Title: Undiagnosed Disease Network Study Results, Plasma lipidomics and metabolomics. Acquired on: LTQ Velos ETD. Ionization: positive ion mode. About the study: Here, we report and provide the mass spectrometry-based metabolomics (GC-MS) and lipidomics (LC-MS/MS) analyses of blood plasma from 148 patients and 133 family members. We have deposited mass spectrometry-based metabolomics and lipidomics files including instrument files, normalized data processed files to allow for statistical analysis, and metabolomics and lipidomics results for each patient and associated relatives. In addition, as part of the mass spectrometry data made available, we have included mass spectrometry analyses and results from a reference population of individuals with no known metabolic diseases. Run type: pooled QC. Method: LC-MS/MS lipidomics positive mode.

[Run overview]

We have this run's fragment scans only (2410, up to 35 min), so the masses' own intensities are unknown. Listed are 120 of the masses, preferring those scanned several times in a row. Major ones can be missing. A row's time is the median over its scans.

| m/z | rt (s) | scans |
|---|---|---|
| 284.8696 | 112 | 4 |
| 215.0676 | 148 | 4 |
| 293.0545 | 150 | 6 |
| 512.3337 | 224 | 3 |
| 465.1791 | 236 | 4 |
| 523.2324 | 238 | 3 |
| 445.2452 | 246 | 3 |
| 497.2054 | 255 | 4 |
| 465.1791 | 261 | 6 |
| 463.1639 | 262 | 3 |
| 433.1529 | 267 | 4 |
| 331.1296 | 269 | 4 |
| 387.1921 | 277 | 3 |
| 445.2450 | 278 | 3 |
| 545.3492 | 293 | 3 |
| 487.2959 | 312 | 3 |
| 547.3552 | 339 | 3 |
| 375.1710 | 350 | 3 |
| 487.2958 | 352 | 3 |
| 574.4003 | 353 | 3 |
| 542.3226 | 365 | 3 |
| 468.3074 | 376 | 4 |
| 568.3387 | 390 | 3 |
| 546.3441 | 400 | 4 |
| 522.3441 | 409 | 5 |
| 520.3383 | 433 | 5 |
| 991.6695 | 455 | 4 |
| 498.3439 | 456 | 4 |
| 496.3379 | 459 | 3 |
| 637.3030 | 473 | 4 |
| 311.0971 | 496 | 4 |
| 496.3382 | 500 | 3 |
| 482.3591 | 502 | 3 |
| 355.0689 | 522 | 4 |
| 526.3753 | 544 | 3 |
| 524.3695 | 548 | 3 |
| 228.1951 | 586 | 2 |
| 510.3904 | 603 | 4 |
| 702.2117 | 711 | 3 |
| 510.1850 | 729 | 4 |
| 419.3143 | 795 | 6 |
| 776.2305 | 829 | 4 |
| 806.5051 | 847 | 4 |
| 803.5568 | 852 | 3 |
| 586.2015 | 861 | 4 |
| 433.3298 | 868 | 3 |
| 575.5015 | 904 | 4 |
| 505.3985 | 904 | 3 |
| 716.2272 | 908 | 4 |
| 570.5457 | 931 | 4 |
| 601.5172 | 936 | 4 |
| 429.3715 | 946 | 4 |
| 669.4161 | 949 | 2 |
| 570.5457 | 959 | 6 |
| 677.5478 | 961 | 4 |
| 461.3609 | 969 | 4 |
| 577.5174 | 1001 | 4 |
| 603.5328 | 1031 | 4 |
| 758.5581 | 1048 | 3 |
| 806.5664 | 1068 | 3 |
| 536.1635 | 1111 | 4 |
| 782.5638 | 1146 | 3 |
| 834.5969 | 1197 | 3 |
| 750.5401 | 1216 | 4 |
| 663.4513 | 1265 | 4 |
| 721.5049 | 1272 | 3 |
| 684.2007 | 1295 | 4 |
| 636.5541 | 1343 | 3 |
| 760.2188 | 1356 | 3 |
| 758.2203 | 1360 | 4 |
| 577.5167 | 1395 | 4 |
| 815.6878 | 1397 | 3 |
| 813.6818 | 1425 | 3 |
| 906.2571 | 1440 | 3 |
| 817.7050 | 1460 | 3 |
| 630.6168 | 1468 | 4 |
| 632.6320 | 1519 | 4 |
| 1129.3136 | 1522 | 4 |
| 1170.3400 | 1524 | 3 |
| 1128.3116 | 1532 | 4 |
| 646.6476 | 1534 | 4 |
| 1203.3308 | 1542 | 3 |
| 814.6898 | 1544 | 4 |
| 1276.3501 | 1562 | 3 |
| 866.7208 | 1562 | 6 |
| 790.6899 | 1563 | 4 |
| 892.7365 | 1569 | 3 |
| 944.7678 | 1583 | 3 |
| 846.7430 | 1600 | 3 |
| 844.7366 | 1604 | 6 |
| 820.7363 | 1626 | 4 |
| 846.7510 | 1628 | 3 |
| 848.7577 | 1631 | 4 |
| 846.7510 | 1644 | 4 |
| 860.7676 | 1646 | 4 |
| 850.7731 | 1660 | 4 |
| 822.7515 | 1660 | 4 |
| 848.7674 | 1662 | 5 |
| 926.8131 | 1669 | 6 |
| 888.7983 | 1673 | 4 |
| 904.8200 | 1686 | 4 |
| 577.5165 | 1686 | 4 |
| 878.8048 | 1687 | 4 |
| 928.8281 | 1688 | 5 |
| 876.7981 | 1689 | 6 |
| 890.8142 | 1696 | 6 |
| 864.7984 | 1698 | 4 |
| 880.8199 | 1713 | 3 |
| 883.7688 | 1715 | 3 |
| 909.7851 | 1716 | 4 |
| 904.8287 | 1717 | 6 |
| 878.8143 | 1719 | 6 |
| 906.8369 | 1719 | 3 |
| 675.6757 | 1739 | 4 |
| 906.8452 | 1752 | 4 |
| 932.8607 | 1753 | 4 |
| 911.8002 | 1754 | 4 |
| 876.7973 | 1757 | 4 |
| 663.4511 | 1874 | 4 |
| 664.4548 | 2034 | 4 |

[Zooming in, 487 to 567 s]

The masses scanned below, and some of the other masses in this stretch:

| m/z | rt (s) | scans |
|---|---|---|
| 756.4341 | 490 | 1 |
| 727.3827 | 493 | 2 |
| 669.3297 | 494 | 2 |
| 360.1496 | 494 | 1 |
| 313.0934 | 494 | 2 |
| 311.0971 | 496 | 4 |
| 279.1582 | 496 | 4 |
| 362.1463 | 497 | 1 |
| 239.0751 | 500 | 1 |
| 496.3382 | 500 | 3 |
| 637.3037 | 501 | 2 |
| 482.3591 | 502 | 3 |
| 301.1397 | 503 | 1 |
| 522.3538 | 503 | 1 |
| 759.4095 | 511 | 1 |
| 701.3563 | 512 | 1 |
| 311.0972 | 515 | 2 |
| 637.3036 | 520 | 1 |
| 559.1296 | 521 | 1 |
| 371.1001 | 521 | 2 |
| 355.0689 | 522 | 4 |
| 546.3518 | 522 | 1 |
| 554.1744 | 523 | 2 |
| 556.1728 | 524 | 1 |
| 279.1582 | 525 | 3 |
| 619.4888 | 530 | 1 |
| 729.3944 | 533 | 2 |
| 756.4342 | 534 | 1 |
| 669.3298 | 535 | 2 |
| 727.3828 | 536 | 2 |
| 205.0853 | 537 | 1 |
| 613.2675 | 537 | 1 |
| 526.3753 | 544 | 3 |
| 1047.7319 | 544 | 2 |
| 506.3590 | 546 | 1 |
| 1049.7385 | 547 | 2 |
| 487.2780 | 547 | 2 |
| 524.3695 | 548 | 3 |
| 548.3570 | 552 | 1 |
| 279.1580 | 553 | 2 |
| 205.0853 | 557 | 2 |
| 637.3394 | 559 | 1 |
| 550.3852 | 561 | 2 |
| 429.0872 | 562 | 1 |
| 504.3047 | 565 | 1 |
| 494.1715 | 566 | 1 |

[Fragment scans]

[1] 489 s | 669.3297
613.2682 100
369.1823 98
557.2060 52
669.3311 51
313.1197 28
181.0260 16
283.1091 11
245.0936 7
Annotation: Mass differences fit C4H8 to 613.2682. Ranked ion formulas (unconfirmed): C34H55O9P2+ 0.28. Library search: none.

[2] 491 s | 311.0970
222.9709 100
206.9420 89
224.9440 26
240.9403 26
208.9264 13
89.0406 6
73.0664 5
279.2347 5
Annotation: Likely siloxane background ion. A better scan would help confirm this. Confidence 0.93.

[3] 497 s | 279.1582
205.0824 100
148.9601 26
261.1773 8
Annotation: Tentative composition C16H23O4+. Some main peaks are unassigned, so the spectrum may be mixed.

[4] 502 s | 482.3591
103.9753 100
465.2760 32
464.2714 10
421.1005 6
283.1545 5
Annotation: Composition C24H53NO6P+; not identified further. A better scan would help confirm this.

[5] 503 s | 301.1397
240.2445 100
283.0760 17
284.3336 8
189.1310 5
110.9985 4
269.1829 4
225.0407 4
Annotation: Composition C16H22NaO4+; not identified further. This ion alone may not settle the call.

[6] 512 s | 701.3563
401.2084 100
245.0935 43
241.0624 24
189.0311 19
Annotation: Tentative composition C35H59O10P2+. Confidence 0.75.
Peaks: 401.2084 C20H34O6P+; 245.0935 C11H18O4P+; 241.0624 C11H14O4P+; 189.0311 C7H10O4P+

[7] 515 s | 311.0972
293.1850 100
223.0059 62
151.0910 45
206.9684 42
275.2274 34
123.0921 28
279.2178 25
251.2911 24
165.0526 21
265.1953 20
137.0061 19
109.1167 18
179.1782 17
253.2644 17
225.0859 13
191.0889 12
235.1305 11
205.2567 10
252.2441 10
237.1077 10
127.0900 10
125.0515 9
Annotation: Likely siloxane background ion. A better scan would help confirm this. Confidence 0.93.

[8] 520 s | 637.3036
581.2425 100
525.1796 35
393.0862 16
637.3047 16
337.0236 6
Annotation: Mass differences fit C4H8 to 581.2425. Ranked ion formulas (unconfirmed): C29H49O15+ 0.74. If right, neutral C29H48O15, [M+H]+. Assuming C29H49O15+: assigned ions: 581.2425 C25H41O15+, 525.1796 C21H33O15+, 393.0862 C11H21O15+. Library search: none.

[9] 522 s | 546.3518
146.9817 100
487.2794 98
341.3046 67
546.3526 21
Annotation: Likely the lipid LPC 18:0 (C26H54NO7P, [M+Na]+). Confidence 0.74.
Peaks: 546.3526 C26H54NNaO7P+ precursor; 487.2794 C23H45NaO7P+ loss of C3H9N; 341.3046 C21H41O3+; 146.9817 C2H5NaO4P+

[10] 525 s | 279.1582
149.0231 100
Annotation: Tentatively Dibutyl phthalate, CCCCOC(=O)c1ccccc1C(=O)OCCCC or a related isomer (C16H22O4, [M+H]+). Confidence 0.51.
Peaks: 149.0231 C8H5O3+

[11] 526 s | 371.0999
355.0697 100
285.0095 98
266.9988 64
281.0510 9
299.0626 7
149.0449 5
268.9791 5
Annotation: Likely siloxane background ion. A better scan would help confirm this. Confidence 0.93.

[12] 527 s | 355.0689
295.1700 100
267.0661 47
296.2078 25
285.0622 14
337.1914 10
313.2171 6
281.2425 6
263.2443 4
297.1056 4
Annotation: Likely siloxane background ion. A better scan would help confirm this. Confidence 0.93.

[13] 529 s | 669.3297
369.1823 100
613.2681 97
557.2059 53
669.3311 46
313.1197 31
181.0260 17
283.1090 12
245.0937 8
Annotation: Mass differences fit C4H8 to 613.2681. Ranked ion formulas (unconfirmed): C34H55O9P2+ 0.20. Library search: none.

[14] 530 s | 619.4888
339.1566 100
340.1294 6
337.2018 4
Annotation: Tentative composition C36H68NaO6+. A better scan would help confirm this.

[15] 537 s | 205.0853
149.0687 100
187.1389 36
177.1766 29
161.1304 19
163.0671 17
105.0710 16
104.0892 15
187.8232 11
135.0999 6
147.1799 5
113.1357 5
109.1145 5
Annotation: Tentative composition C12H13O3+. A better scan would help confirm this. Some main peaks are unassigned, so the spectrum may be mixed.

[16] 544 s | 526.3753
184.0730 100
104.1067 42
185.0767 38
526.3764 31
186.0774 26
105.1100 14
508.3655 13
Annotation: Tentative composition C26H55NO7P+. The selected precursor is its M+2 isotope peak. Confidence 0.89.

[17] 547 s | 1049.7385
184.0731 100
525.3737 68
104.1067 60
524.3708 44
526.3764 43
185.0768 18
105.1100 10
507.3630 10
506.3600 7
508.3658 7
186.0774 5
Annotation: Tentative composition C52H109N2O14P2+. The selected precursor is its M+2 isotope peak. Confidence 0.70.

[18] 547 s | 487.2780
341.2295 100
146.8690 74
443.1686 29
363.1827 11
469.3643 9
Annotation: Tentative composition C23H45NaO7P+. A better scan would help confirm this.

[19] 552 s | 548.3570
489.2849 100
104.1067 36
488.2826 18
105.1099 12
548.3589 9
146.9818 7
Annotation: Tentative composition C26H54NNaO7P+. The selected precursor is its M+2 isotope peak.

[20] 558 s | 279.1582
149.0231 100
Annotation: Tentatively Dibutyl phthalate, CCCCOC(=O)c1ccccc1C(=O)OCCCC or a related isomer (C16H22O4, [M+H]+). Confidence 0.52.
Peaks: 149.0231 C8H5O3+

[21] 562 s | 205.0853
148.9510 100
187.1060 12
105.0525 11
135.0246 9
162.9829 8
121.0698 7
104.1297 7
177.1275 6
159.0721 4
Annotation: Tentative composition C12H13O3+. A better scan would help confirm this. Some main peaks are unassigned, so the spectrum may be mixed.

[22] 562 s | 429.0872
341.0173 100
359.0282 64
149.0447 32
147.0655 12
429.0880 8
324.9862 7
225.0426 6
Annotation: Likely siloxane background ion. Confidence 0.95.

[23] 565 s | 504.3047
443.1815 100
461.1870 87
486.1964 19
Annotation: Composition C23H48NNaO7P+; not identified further. A better scan would help confirm this. Some main peaks are unassigned, so the spectrum may be mixed.

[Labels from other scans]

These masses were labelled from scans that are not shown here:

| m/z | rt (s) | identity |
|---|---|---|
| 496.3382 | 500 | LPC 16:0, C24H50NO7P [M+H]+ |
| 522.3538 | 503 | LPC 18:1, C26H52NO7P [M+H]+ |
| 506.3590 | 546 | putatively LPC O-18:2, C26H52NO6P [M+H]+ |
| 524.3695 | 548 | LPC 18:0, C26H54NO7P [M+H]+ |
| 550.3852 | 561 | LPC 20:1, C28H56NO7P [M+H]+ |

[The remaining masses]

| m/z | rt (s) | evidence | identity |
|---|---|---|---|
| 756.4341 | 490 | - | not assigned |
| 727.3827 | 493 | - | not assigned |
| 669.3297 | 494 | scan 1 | not assigned |
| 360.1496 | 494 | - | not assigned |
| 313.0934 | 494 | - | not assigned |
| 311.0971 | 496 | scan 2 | probably a siloxane background ion |
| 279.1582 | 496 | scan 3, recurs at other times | tentatively C16H23O4+ (the spectrum may be mixed) (perhaps background, or a peak's tail) |
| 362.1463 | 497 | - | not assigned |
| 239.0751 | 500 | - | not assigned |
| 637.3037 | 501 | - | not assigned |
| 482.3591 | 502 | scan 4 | probably C24H53NO6P+ |
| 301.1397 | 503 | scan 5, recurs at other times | probably C16H22NaO4+ (perhaps background, or a peak's tail) |
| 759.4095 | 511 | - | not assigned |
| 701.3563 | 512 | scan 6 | tentatively C35H59O10P2+ |
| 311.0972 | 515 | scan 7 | probably a siloxane background ion |
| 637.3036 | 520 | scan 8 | not assigned |
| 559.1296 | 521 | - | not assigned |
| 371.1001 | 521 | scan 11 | probably a siloxane background ion |
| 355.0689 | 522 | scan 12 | probably a siloxane background ion |
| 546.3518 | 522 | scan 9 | likely LPC 18:0, C26H54NO7P [M+Na]+ |
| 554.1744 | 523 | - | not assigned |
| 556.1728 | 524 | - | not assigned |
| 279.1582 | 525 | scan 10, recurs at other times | tentatively Dibutyl phthalate or an isomer, C16H22O4 [M+H]+, usually a lab contaminant (perhaps background, or a peak's tail) |
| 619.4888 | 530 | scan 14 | tentatively C36H68NaO6+ |
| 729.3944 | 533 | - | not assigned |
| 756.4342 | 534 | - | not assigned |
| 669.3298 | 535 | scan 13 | not assigned |
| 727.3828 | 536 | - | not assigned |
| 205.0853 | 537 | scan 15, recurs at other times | tentatively C12H13O3+ (the spectrum may be mixed) (perhaps background, or a peak's tail) |
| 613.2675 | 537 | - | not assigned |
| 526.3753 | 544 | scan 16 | perhaps an isotope peak of C26H55NO7P+ |
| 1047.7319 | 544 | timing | probably [2M+H]+ of the molecule that gives 524.3695 (LPC 18:0) |
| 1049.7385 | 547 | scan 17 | perhaps an isotope peak of C52H109N2O14P2+ |
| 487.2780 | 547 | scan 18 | tentatively C23H45NaO7P+ |
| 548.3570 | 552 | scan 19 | perhaps an isotope peak of C26H54NNaO7P+ |
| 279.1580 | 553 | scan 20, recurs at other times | tentatively Dibutyl phthalate or an isomer, C16H22O4 [M+H]+, usually a lab contaminant (perhaps background, or a peak's tail) |
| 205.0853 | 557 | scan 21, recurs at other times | tentatively C12H13O3+ (the spectrum may be mixed) (perhaps background, or a peak's tail) |
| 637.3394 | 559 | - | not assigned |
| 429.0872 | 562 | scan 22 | probably a siloxane background ion |
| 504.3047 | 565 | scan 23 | probably C23H48NNaO7P+ (the spectrum may be mixed) |
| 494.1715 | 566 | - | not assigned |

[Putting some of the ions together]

- At 548 s, 2 masses probably come from one molecule, LPC 18:0 (C26H54NO7P): 524.3695 [M+H]+ and 1047.7319 [2M+H]+.